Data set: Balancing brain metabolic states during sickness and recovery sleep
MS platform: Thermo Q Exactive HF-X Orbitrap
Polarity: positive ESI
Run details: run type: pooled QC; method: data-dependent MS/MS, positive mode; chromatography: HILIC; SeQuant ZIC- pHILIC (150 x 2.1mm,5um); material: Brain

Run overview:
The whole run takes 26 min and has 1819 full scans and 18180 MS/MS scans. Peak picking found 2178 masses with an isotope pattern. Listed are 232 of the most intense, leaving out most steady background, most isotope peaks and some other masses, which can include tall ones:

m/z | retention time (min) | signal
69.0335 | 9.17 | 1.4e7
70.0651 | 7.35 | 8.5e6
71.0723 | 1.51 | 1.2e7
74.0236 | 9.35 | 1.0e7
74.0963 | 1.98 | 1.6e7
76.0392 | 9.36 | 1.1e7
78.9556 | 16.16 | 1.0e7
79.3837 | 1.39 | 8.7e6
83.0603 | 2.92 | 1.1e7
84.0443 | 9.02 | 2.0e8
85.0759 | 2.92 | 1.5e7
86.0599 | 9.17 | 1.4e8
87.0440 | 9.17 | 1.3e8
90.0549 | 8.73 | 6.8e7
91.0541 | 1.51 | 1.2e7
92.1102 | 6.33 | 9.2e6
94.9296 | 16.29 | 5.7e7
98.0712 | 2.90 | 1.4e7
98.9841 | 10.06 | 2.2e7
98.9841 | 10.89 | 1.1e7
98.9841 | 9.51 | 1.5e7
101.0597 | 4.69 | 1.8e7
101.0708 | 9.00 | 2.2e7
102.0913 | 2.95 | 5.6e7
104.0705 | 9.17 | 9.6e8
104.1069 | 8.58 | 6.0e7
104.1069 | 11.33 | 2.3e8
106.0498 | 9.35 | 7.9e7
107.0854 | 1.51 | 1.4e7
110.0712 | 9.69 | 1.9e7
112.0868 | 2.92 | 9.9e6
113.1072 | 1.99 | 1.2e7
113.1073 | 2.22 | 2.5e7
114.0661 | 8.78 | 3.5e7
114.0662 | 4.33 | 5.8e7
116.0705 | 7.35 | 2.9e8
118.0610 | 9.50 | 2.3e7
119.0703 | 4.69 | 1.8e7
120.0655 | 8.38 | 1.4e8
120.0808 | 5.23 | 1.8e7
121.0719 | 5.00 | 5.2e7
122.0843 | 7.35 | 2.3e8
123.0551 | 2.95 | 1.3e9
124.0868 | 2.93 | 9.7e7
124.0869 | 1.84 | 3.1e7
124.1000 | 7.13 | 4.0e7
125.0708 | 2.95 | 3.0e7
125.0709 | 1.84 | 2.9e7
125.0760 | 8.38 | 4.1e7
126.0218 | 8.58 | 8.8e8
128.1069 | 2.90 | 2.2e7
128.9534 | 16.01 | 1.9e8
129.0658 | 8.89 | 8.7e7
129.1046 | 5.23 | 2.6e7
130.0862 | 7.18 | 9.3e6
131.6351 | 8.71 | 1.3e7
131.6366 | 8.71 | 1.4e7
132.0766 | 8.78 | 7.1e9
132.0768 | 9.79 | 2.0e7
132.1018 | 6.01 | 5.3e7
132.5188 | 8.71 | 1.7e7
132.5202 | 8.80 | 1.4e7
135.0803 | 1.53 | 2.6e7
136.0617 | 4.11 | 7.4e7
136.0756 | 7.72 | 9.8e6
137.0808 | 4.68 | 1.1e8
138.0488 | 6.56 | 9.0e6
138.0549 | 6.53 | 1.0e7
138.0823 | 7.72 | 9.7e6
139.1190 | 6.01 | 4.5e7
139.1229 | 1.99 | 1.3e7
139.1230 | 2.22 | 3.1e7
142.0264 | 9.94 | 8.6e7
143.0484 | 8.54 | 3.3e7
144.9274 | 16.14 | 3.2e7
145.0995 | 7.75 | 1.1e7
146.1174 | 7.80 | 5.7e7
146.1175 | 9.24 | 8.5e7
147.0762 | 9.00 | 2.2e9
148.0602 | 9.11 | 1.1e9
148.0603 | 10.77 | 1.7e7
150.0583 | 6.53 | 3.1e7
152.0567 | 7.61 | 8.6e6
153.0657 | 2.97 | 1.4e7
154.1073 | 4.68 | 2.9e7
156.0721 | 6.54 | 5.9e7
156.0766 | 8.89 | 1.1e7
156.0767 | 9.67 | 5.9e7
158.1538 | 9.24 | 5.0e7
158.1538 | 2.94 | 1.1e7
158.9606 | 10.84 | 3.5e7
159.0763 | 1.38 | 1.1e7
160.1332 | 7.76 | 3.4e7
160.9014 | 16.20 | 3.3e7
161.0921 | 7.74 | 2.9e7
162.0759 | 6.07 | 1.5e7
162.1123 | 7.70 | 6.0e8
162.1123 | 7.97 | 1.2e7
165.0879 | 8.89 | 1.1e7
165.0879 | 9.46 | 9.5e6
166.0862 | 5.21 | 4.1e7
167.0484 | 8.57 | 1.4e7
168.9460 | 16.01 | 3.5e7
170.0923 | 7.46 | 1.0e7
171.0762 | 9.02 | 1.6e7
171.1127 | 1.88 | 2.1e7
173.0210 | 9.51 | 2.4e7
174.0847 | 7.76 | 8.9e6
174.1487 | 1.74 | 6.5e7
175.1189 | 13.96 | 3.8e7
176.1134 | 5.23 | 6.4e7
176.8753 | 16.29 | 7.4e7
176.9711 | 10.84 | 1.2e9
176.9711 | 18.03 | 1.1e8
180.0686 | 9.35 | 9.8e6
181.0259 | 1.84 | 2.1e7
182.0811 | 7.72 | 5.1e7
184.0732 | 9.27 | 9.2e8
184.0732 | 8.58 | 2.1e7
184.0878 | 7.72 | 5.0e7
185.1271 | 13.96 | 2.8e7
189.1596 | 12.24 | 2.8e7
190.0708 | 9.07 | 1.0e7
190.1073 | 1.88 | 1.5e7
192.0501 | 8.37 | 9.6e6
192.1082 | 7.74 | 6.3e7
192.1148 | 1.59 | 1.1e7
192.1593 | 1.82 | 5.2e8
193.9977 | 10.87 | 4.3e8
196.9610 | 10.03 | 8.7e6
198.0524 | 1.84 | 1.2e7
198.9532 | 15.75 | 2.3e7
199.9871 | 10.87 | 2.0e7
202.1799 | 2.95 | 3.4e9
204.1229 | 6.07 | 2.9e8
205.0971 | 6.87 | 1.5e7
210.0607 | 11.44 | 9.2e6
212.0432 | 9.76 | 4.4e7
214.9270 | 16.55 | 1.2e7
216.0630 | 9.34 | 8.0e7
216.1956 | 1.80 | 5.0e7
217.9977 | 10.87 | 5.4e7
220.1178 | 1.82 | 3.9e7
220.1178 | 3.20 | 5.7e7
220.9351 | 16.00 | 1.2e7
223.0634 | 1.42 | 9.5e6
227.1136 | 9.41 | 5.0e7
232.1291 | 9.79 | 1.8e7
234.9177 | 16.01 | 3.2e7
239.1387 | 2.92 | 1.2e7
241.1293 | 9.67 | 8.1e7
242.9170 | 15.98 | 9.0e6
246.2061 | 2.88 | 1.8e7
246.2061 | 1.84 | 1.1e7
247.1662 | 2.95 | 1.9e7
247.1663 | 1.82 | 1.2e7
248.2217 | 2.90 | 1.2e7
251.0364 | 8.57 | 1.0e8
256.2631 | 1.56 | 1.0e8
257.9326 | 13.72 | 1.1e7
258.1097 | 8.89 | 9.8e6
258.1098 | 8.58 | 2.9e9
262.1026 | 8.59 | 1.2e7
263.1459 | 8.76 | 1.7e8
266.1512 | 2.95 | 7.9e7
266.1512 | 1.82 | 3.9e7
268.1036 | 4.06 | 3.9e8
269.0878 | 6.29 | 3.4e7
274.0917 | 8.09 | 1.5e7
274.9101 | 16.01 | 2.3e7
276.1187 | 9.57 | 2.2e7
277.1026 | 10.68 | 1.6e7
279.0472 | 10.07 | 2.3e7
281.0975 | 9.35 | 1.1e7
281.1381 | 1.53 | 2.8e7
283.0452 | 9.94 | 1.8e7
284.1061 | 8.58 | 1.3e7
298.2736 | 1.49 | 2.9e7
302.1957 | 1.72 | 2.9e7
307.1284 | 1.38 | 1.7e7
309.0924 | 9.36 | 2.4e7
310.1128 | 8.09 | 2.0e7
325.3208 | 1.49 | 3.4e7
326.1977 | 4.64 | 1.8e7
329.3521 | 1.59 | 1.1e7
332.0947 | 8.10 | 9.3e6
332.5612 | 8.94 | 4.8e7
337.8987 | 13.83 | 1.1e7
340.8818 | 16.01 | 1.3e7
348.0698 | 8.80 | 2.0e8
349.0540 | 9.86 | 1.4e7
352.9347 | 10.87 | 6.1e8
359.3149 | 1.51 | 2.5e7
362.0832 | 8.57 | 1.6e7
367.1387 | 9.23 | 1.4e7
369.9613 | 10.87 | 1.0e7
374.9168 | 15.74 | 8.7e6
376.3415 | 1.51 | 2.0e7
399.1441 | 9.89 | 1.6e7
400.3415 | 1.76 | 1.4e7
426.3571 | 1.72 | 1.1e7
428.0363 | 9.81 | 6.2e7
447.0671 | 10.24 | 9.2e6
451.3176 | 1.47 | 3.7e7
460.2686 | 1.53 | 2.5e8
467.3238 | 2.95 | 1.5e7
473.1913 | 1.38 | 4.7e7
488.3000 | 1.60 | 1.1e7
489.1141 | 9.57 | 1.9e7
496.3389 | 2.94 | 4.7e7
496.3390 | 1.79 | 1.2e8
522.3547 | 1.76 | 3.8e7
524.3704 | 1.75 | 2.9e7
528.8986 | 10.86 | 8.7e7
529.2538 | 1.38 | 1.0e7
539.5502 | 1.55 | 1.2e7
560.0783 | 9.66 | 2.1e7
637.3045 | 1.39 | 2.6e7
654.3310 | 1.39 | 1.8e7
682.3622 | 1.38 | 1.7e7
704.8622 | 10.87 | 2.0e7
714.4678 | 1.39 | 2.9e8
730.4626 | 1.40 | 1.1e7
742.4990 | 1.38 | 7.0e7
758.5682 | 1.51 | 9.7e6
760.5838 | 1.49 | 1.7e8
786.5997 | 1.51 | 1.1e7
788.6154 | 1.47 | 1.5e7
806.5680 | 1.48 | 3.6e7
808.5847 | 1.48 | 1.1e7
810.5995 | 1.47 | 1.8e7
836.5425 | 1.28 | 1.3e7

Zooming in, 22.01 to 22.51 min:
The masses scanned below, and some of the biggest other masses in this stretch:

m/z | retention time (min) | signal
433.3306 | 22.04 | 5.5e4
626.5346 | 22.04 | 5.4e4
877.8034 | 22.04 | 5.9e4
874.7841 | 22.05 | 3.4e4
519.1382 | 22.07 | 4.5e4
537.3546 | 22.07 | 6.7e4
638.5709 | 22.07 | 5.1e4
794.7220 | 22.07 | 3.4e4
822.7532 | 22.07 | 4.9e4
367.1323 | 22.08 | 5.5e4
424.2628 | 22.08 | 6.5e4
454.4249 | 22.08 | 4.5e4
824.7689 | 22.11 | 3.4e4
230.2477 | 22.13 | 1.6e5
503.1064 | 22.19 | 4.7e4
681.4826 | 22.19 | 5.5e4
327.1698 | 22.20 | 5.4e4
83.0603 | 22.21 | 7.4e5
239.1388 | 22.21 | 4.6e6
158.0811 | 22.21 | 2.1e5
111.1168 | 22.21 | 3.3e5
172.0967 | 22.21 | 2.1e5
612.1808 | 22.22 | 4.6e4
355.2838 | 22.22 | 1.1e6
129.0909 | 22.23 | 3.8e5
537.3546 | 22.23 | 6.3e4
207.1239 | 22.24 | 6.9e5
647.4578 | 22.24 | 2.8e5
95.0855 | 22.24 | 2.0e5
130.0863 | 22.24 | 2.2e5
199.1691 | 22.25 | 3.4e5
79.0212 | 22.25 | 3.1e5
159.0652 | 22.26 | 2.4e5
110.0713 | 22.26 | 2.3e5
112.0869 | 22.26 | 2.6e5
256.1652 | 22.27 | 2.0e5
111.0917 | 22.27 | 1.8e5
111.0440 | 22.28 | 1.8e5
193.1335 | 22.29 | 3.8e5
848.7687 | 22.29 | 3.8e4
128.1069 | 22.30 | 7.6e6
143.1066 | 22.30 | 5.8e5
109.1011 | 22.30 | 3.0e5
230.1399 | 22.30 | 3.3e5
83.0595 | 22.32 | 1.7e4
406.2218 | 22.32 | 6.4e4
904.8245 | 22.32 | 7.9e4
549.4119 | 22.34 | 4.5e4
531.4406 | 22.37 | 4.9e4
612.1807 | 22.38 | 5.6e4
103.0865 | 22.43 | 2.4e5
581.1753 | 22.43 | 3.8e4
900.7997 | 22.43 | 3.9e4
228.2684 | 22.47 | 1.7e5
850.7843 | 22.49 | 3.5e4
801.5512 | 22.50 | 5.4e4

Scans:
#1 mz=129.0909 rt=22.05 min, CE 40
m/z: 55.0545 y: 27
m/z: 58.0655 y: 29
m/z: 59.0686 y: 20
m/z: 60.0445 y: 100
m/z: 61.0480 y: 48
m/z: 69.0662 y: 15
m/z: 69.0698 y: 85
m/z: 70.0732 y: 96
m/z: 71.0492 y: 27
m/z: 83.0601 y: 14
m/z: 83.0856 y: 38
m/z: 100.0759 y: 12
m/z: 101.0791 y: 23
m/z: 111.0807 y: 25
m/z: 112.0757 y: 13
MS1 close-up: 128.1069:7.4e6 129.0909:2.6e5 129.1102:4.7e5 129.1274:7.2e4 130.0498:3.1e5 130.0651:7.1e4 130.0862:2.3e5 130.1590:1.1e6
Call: C7H13O2+; most likely C7H12O2 as [M+H]+. No structure assigned. The spectrum may be mixed.

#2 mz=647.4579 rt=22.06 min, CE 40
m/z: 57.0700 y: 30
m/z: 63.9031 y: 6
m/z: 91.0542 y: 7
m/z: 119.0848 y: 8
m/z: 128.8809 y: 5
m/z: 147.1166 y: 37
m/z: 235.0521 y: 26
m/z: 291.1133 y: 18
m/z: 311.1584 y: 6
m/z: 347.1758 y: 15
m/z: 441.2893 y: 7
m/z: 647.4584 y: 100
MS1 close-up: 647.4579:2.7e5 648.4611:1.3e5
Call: C42H64O3P+; most likely C42H63O3P as [M+H]+. No structure assigned. (p = 0.94). Class: Benzene and substituted derivatives.
Peak formulas, by exact mass:
  647.4584 = precursor
  347.1758 = C20H28O3P+
  291.1133 = C16H20O3P+
  235.0521 = C12H12O3P+
  147.1166 = C11H15+
  119.0848 = C9H11+
  91.0542 = C7H7+
  57.0700 = C4H9+

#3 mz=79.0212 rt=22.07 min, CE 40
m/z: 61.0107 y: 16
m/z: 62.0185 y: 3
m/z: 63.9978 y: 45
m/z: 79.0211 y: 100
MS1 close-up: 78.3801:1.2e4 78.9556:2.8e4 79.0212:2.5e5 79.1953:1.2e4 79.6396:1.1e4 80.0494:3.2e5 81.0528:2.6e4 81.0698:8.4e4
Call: [M+H]+ of C2H6OS; best candidate, uncertain: Dimethyl sulfoxide, C[S+](C)[O-]. (p = 0.65).
Peak formulas, by exact mass:
  79.0211 = precursor
  61.0107 = C2H5S+ loss of H2O
Structure candidates for C2H6OS [M+H]+, most likely first:
  Dimethyl sulfoxide, C[S+](C)[O-]: 0.65
  something else: 0.35

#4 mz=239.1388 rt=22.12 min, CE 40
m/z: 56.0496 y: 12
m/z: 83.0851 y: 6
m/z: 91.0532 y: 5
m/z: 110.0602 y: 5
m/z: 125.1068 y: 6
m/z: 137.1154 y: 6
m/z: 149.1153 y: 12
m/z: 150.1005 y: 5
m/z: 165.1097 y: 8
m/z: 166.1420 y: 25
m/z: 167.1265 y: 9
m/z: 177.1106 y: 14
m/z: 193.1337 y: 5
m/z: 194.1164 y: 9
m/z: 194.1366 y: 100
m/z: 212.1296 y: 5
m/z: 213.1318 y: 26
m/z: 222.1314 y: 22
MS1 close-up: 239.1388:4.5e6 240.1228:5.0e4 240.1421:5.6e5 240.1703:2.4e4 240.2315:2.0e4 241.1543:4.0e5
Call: Ion formula probably C12H19N2O3+. Another ion of the same compound would help confirm this. Much of the strong signal is not assigned to this ion.

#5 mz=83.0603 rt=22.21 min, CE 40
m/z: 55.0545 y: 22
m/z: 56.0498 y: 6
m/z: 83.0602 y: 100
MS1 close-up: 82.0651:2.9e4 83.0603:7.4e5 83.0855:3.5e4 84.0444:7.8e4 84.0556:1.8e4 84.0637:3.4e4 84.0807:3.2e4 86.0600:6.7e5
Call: C4H7N2+; most likely C4H6N2 as [M+H]+. No structure assigned.

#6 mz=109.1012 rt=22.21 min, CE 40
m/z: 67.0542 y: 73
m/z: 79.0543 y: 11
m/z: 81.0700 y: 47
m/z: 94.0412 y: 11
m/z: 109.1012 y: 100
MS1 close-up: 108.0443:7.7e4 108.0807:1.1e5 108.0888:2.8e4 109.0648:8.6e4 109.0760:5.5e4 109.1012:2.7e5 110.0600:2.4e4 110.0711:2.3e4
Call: The ion is C8H13+. May be an in-source fragment. (p = 1.00).
Peak formulas, by exact mass:
  109.1012 = precursor
  81.0700 = C6H9+ loss of C2H4
  79.0543 = C6H7+ loss of C2H6
  67.0542 = C5H7+ loss of C3H6

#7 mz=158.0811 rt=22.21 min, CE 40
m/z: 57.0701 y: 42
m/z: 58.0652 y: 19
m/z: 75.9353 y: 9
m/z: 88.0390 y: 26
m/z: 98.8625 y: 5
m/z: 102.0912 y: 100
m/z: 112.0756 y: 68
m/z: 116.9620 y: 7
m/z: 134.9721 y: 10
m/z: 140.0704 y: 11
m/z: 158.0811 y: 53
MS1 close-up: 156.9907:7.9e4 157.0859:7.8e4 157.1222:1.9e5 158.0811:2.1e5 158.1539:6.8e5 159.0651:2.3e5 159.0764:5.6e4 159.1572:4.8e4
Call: C7H12NO3+; most likely C7H11NO3 as [M+H]+. No structure assigned. (p = 0.77) The spectrum may be mixed.
Peak formulas, by exact mass:
  158.0811 = precursor
  140.0704 = C7H10NO2+ loss of H2O
  112.0756 = C6H10NO+ loss of CH2O2
  102.0912 = C5H12NO+ loss of C2O2
  88.0390 = C3H6NO2+ loss of C4H6O
  58.0652 = C3H8N+
  57.0701 = C4H9+

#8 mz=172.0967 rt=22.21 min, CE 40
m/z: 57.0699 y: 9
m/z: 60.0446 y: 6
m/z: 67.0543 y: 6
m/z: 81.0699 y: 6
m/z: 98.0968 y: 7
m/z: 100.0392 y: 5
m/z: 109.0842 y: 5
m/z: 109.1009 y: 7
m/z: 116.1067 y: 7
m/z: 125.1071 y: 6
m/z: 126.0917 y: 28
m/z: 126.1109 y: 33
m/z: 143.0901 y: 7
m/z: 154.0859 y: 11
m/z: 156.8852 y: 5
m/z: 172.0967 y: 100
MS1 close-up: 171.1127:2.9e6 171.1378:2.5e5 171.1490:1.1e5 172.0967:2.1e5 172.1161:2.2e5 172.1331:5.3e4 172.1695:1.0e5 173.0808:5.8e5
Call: The ion is C8H14NO3+. (p = 0.99) The spectrum may be mixed.
Peak formulas, by exact mass:
  172.0967 = precursor
  154.0859 = C8H12NO2+ loss of H2O
  126.0917 = C7H12NO+ loss of CH2O2
  116.1067 = C6H14NO+ loss of C2O2
  100.0392 = C4H6NO2+ loss of C4H8O
  98.0968 = C6H12N+ loss of C2H2O3
  81.0699 = C6H9+ loss of C2H5NO3
  67.0543 = C5H7+
  60.0446 = C2H6NO+
  57.0699 = C4H9+

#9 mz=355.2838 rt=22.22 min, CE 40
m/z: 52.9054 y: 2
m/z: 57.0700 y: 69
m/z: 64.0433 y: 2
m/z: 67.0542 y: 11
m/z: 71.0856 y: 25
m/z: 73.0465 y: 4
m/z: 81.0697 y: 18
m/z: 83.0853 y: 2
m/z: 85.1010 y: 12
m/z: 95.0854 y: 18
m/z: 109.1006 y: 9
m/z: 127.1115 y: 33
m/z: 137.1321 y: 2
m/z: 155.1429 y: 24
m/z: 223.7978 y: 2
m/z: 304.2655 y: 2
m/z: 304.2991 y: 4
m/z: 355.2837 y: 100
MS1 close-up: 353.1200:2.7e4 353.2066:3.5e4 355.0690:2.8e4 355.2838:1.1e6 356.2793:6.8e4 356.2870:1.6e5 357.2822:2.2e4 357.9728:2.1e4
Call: The ion is C21H39O4+. May be an in-source fragment. (p = 1.00).
Peak formulas, by exact mass:
  355.2837 = precursor
  155.1429 = C10H19O+
  127.1115 = C8H15O+
  109.1006 = C8H13+
  95.0854 = C7H11+
  85.1010 = C6H13+
  81.0697 = C6H9+
  71.0856 = C5H11+
  67.0542 = C5H7+
  57.0700 = C4H9+

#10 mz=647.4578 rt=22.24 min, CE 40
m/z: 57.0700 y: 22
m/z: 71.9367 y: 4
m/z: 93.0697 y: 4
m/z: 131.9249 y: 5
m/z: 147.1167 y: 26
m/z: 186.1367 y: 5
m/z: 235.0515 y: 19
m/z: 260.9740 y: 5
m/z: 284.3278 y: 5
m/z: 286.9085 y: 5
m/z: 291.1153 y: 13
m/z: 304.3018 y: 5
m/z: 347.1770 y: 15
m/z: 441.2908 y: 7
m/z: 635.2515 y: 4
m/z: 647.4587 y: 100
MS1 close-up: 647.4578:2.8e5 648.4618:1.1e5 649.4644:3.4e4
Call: C42H64O3P+; most likely C42H63O3P as [M+H]+. No structure assigned. (p = 0.94). Class: Benzene and substituted derivatives.
Peak formulas, by exact mass:
  647.4587 = precursor
  347.1770 = C20H28O3P+
  235.0515 = C12H12O3P+
  147.1167 = C11H15+
  93.0697 = C7H9+
  57.0700 = C4H9+
Structure candidates for C42H63O3P [M+H]+, most likely first:
  Irgafos 168, CC(C)(C)c1ccc(OP(Oc2ccc(C(C)(C)C)cc2C(C)(C)C)Oc2ccc(C(C)(C)C)cc2C(C)(C)C)c(C(C)(C)C)c1: 0.29
  tris(3,5-ditert-butylphenyl) phosphite, CC(C)(C)c1cc(OP(Oc2cc(C(C)(C)C)cc(C(C)(C)C)c2)Oc2cc(C(C)(C)C)cc(C(C)(C)C)c2)cc(C(C)(C)C)c1: 0.14
  tris(2,3-ditert-butylphenyl) phosphite, CC(C)(C)c1cccc(OP(Oc2cccc(C(C)(C)C)c2C(C)(C)C)Oc2cccc(C(C)(C)C)c2C(C)(C)C)c1C(C)(C)C: 0.06
  tris(2,5-ditert-butylphenyl) phosphite, CC(C)(C)c1ccc(C(C)(C)C)c(OP(Oc2cc(C(C)(C)C)ccc2C(C)(C)C)Oc2cc(C(C)(C)C)ccc2C(C)(C)C)c1: 0.05
  tris(2,6-ditert-butylphenyl) phosphite, CC(C)(C)c1cccc(C(C)(C)C)c1OP(Oc1c(C(C)(C)C)cccc1C(C)(C)C)Oc1c(C(C)(C)C)cccc1C(C)(C)C: 0.04
  something else: 0.42

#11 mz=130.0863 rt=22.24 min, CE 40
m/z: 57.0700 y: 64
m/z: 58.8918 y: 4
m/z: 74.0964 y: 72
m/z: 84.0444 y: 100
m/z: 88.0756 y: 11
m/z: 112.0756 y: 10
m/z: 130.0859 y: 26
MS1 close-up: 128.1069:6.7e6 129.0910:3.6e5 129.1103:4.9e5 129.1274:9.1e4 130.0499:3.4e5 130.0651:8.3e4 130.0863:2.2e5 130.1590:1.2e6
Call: C6H12NO2+; most likely C6H11NO2 as [M+H]+. No structure assigned. (p = 0.92).
Peak formulas, by exact mass:
  130.0859 = precursor
  112.0756 = C6H10NO+ loss of H2O
  88.0756 = C4H10NO+ loss of C2H2O
  84.0444 = C4H6NO+ loss of C2H6O
  74.0964 = C4H12N+ loss of C2O2
  57.0700 = C4H9+ loss of C2H3NO2
Structure candidates for C6H11NO2 [M+H]+, most likely first:
  Pipecolic acid, O=C(O)C1CCCCN1: 0.37
  N-(2-methylpropyl)-2-oxoacetamide, CC(C)CNC(=O)C=O: 0.04
  something else: 0.59

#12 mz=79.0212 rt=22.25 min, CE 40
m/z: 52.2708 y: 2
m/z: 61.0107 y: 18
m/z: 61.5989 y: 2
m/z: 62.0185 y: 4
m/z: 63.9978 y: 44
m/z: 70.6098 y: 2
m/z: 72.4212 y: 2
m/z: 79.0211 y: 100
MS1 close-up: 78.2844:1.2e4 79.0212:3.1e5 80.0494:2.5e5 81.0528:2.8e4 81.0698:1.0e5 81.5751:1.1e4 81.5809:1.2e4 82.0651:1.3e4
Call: [M+H]+ of C2H6OS; best candidate, uncertain: Dimethyl sulfoxide, C[S+](C)[O-]. (p = 0.65).
Peak formulas, by exact mass:
  79.0211 = precursor
  61.0107 = C2H5S+ loss of H2O
Structure candidates for C2H6OS [M+H]+, most likely first:
  Dimethyl sulfoxide, C[S+](C)[O-]: 0.65
  something else: 0.35

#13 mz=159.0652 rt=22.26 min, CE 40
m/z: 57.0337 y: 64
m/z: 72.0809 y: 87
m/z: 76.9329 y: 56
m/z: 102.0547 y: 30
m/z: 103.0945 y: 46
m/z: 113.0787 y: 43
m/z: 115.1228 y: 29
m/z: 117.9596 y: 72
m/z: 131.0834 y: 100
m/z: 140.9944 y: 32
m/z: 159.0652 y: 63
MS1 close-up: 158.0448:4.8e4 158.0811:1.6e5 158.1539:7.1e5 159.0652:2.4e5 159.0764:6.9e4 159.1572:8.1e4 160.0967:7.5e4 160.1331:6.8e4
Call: Ion formula probably C7H11O4+. May be an in-source fragment. The spectrum may be mixed.

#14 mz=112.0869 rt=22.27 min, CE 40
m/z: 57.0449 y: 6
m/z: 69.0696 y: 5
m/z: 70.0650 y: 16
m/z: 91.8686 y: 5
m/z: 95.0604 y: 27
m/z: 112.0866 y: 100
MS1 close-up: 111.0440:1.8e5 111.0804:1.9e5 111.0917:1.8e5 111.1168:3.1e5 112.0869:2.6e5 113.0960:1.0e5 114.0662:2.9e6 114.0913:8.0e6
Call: C5H10N3+; most likely C5H9N3 as [M+H]+. No structure assigned. (p = 0.85).
Peak formulas, by exact mass:
  112.0866 = precursor
  95.0604 = C5H7N2+ loss of NH3
  70.0650 = C4H8N+ loss of CH2N2
  57.0449 = C2H5N2+ loss of C3H5N
Structure candidates for C5H9N3 [M+H]+, most likely first:
  2,5-dihydropyrrole-1-carboximidamide, N=C(N)N1CC=CC1: 0.06
  6-methyl-4,5-dihydropyrimidin-2-amine, CC1=NC(N)=NCC1: 0.06
  Histamine, NCCc1c[nH]cn1: 0.05
  something else: 0.83

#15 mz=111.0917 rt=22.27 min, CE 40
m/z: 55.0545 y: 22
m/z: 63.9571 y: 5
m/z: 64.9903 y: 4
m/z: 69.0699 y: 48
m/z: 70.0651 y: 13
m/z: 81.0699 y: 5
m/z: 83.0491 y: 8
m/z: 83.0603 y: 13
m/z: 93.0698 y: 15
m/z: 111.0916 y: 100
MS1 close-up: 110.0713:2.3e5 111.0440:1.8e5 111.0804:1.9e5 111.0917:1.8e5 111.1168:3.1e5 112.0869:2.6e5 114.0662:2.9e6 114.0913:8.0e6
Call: The ion is C6H11N2+. (p = 1.00).
Peak formulas, by exact mass:
  111.0916 = precursor
  83.0603 = C4H7N2+ loss of C2H4
  70.0651 = C4H8N+ loss of C2H3N
  69.0699 = C5H9+ loss of CH2N2
  55.0545 = C4H7+ loss of C2H4N2

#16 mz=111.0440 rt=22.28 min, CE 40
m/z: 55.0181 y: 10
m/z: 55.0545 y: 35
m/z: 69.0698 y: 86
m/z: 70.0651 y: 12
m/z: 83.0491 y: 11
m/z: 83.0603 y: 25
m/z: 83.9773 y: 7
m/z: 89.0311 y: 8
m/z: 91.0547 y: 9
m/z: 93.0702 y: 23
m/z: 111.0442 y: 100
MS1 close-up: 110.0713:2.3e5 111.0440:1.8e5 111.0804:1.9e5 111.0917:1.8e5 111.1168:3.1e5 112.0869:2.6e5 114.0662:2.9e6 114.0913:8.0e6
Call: Low-mass fragments fit 83.0491 C5H7O+, 55.0545 C4H7+, 55.0181 C3H3O+. No confident formula. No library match. The spectrum may be mixed.

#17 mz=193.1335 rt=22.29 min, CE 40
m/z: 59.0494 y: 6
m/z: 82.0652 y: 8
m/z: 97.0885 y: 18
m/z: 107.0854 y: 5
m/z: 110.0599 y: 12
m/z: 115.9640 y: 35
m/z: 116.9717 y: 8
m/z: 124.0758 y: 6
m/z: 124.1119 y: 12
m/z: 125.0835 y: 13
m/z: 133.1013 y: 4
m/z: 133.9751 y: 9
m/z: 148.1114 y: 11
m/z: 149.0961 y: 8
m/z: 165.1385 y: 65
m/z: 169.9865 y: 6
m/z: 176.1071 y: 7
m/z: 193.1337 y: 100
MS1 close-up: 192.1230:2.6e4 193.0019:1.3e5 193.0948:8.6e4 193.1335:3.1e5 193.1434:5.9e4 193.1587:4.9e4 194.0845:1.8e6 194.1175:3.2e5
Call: The ion is C11H17N2O+. (p = 0.94).
Peak formulas, by exact mass:
  193.1337 = precursor
  176.1071 = C11H14NO+ loss of NH3
  165.1385 = C10H17N2+ loss of CO
  149.0961 = C10H13O+ loss of CH4N2
  148.1114 = C10H14N+ loss of CH3NO
  133.1013 = C10H13+ loss of CH4N2O
  124.1119 = C8H14N+ loss of C3H3NO
  124.0758 = C7H10NO+ loss of C4H7N
  110.0599 = C6H8NO+ loss of C5H9N
  107.0854 = C8H11+ loss of C3H6N2O
  82.0652 = C5H8N+
  59.0494 = C3H7O+

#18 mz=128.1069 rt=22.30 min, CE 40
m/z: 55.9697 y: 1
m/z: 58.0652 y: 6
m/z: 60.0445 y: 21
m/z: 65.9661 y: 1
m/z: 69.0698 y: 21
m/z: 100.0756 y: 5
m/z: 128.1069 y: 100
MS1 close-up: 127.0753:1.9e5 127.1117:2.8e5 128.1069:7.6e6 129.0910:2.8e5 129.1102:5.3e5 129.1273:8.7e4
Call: The ion is C7H14NO+. (p = 1.00).
Peak formulas, by exact mass:
  128.1069 = precursor
  100.0756 = C5H10NO+ loss of C2H4
  69.0698 = C5H9+ loss of C2H5NO
  60.0445 = C2H6NO+ loss of C5H8
  58.0652 = C3H8N+ loss of C4H6O

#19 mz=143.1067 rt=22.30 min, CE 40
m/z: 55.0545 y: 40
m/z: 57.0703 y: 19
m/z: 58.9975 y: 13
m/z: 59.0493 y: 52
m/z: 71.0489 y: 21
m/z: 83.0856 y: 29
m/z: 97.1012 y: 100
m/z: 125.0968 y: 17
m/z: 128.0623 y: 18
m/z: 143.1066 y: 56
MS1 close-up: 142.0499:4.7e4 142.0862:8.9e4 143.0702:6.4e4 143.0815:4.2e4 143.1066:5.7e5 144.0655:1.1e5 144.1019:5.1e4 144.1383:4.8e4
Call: C8H15O2+; most likely C8H14O2 as [M+H]+. No structure assigned. (p = 0.76).
Peak formulas, by exact mass:
  143.1066 = precursor
  125.0968 = C8H13O+ loss of H2O
  97.1012 = C7H13+ loss of CH2O2
  83.0856 = C6H11+ loss of C2H4O2
  71.0489 = C4H7O+ loss of C4H8O
  59.0493 = C3H7O+ loss of C5H8O
  57.0703 = C4H9+ loss of C4H6O2
  55.0545 = C4H7+ loss of C4H8O2

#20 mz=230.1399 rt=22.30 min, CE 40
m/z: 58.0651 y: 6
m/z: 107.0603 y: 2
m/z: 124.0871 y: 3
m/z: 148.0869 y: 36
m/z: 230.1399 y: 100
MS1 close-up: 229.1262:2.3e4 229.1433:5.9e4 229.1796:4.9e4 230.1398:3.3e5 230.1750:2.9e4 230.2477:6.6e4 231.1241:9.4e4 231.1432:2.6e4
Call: The ion is C12H16N5+. (p = 0.93).
Peak formulas, by exact mass:
  230.1399 = precursor
  148.0869 = C8H10N3+ loss of C4H6N2
  124.0871 = C6H10N3+
  107.0603 = C6H7N2+
  58.0651 = C3H8N+

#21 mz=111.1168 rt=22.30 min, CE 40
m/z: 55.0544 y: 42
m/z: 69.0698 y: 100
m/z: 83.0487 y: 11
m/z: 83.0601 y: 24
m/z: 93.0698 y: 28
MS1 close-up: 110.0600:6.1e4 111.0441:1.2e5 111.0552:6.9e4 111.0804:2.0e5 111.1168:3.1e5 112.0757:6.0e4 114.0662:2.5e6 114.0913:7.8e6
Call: The ion is C8H15+. (p = 1.00).
Peak formulas, by exact mass:
  69.0698 = C5H9+ loss of C3H6
  55.0544 = C4H7+ loss of C4H8

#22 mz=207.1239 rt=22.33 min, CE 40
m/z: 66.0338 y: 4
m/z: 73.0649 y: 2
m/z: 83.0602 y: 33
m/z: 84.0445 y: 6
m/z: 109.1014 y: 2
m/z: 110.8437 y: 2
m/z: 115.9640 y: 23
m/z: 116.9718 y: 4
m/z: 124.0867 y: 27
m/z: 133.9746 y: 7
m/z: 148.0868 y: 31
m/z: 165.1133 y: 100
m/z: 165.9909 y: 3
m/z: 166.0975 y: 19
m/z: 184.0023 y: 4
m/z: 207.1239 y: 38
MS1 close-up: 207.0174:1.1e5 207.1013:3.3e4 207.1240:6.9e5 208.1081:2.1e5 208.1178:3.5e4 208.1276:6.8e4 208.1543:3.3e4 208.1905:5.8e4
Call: The ion is C10H15N4O+. (p = 0.95).
Peak formulas, by exact mass:
  207.1239 = precursor
  166.0975 = C8H12N3O+ loss of C2H3N
  165.1133 = C8H13N4+ loss of C2H2O
  148.0868 = C8H10N3+ loss of C2H5NO
  124.0867 = C6H10N3+ loss of C4H5NO
  84.0445 = C4H6NO+
  83.0602 = C4H7N2+

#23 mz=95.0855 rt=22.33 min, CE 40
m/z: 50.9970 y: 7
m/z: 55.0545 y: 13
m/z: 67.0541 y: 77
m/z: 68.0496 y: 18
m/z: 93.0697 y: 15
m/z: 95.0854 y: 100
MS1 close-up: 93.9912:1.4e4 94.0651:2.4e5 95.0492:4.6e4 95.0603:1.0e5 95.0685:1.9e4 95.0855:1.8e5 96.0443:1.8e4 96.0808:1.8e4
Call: The ion is C7H11+. (p = 0.99).
Peak formulas, by exact mass:
  95.0854 = precursor
  67.0541 = C5H7+ loss of C2H4
  55.0545 = C4H7+ loss of C3H4

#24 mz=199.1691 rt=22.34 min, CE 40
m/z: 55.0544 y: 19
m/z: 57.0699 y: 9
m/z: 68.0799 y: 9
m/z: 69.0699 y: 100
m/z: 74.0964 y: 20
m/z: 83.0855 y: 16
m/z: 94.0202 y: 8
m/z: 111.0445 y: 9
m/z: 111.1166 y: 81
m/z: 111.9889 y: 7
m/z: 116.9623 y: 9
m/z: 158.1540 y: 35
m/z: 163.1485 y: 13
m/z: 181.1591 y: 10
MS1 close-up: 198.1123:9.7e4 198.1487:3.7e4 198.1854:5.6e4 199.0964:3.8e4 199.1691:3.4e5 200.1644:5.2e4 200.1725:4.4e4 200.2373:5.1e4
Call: The ion is C12H23O2+. May be an in-source fragment. (p = 1.00).
Peak formulas, by exact mass:
  181.1591 = C12H21O+ loss of H2O
  163.1485 = C12H19+ loss of 2 H2O
  111.1166 = C8H15+ loss of C4H8O2
  83.0855 = C6H11+
  69.0699 = C5H9+
  57.0699 = C4H9+
  55.0544 = C4H7+

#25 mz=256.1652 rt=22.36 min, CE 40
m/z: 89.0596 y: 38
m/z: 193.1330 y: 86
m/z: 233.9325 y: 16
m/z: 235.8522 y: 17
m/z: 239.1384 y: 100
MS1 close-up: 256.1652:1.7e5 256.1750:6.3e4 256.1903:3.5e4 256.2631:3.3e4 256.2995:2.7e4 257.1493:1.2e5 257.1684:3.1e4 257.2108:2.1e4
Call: Ion formula probably C12H22N3O3+. (p = 0.83).
Peak formulas, by exact mass:
  239.1384 = C12H19N2O3+ loss of NH3
  193.1330 = C11H17N2O+ loss of CH5NO2

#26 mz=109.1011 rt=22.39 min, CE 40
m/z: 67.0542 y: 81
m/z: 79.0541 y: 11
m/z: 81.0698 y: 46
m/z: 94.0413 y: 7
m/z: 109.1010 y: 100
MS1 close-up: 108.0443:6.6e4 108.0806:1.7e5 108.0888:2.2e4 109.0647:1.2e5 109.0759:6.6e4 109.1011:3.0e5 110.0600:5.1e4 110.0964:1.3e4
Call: The ion is C8H13+. (p = 1.00).
Peak formulas, by exact mass:
  109.1010 = precursor
  81.0698 = C6H9+ loss of C2H4
  79.0541 = C6H7+ loss of C2H6
  67.0542 = C5H7+ loss of C3H6

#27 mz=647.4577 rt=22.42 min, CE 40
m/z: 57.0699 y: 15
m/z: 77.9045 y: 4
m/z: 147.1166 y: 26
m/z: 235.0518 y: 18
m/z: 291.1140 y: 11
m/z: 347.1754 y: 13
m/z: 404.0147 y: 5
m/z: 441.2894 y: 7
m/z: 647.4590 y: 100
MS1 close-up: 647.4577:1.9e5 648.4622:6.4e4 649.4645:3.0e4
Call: C42H64O3P+; most likely C42H63O3P as [M+H]+. No structure assigned. (p = 0.94). Class: Benzene and substituted derivatives.
Peak formulas, by exact mass:
  647.4590 = precursor
  347.1754 = C20H28O3P+
  291.1140 = C16H20O3P+
  235.0518 = C12H12O3P+
  147.1166 = C11H15+
  57.0699 = C4H9+

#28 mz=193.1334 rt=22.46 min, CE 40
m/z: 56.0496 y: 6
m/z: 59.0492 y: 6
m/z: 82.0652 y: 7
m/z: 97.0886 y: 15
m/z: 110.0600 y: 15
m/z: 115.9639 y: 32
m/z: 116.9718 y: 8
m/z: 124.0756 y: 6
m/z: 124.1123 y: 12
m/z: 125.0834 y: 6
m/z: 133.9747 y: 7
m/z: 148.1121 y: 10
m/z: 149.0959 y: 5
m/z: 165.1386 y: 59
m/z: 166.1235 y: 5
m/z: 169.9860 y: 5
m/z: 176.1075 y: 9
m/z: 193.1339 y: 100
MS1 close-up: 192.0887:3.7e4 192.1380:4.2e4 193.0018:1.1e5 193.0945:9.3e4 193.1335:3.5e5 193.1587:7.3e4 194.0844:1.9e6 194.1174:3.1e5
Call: The ion is C11H17N2O+. (p = 0.94).
Peak formulas, by exact mass:
  193.1339 = precursor
  176.1075 = C11H14NO+ loss of NH3
  165.1386 = C10H17N2+ loss of CO
  149.0959 = C10H13O+ loss of CH4N2
  148.1121 = C10H14N+ loss of CH3NO
  124.1123 = C8H14N+ loss of C3H3NO
  124.0756 = C7H10NO+ loss of C4H7N
  110.0600 = C6H8NO+ loss of C5H9N
  82.0652 = C5H8N+
  59.0492 = C3H7O+
  56.0496 = C3H6N+

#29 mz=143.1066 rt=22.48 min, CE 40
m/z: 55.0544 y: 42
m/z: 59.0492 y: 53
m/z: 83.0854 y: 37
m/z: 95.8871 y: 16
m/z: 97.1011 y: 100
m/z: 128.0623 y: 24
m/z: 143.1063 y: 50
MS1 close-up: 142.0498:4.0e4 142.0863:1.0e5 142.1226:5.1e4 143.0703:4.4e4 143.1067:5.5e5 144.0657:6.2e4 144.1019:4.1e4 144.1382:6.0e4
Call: The ion is C8H15O2+. (p = 1.00).
Peak formulas, by exact mass:
  143.1063 = precursor
  97.1011 = C7H13+ loss of CH2O2
  83.0854 = C6H11+ loss of C2H4O2
  59.0492 = C3H7O+ loss of C5H8O
  55.0544 = C4H7+ loss of C4H8O2

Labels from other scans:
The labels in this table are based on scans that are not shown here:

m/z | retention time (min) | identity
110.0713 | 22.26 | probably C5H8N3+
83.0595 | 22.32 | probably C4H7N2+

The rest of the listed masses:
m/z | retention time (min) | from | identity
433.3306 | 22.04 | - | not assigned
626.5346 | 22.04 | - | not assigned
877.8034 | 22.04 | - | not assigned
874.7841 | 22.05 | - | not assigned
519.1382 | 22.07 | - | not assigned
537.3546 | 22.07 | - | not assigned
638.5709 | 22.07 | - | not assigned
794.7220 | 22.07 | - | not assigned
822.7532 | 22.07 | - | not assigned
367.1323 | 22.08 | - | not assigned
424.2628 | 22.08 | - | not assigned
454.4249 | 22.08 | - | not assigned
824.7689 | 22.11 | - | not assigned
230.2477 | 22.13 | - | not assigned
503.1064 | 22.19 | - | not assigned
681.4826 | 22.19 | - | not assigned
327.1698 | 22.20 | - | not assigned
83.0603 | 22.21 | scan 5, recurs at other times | probably C4H6N2 [M+H]+ (perhaps background, or a peak's tail)
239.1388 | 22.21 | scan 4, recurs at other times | tentatively C12H19N2O3+ (the spectrum may be mixed) (perhaps background, or a peak's tail)
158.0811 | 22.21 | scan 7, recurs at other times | probably C7H11NO3 [M+H]+ (the spectrum may be mixed) (perhaps background, or a peak's tail)
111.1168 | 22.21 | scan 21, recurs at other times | C8H15+ (perhaps background, or a peak's tail)
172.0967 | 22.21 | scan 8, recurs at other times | C8H14NO3+ (the spectrum may be mixed) (perhaps background, or a peak's tail)
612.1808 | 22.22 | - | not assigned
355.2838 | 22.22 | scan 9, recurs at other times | C21H39O4+ (perhaps background, or a peak's tail)
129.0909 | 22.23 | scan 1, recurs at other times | probably C7H12O2 [M+H]+ (the spectrum may be mixed) (perhaps background, or a peak's tail)
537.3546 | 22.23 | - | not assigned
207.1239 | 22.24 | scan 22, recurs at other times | C10H15N4O+ (perhaps background, or a peak's tail)
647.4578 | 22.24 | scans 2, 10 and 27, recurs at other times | probably C42H63O3P [M+H]+ (perhaps background, or a peak's tail)
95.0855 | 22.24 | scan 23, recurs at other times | C7H11+ (perhaps background, or a peak's tail)
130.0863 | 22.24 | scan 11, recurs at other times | probably C6H11NO2 [M+H]+ (perhaps background, or a peak's tail)
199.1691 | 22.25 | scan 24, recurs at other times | C12H23O2+ (perhaps background, or a peak's tail)
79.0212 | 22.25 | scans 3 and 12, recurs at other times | tentatively Dimethyl sulfoxide, C2H6OS [M+H]+, usually a lab contaminant (perhaps background, or a peak's tail)
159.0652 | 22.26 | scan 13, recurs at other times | tentatively C7H11O4+ (the spectrum may be mixed) (perhaps background, or a peak's tail)
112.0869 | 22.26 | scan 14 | probably C5H9N3 [M+H]+
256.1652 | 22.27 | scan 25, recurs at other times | tentatively C12H22N3O3+ (perhaps background, or a peak's tail)
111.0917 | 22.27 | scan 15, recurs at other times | C6H11N2+ (perhaps background, or a peak's tail)
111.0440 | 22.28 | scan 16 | not assigned
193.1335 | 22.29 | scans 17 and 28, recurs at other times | C11H17N2O+ (perhaps background, or a peak's tail)
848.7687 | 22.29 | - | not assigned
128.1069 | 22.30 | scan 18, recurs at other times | C7H14NO+ (perhaps background, or a peak's tail)
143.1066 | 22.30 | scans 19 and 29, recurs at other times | probably C8H14O2 [M+H]+ (perhaps background, or a peak's tail)
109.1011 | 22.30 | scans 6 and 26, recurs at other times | C8H13+ (perhaps background, or a peak's tail)
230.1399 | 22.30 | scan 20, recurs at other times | C12H16N5+ (perhaps background, or a peak's tail)
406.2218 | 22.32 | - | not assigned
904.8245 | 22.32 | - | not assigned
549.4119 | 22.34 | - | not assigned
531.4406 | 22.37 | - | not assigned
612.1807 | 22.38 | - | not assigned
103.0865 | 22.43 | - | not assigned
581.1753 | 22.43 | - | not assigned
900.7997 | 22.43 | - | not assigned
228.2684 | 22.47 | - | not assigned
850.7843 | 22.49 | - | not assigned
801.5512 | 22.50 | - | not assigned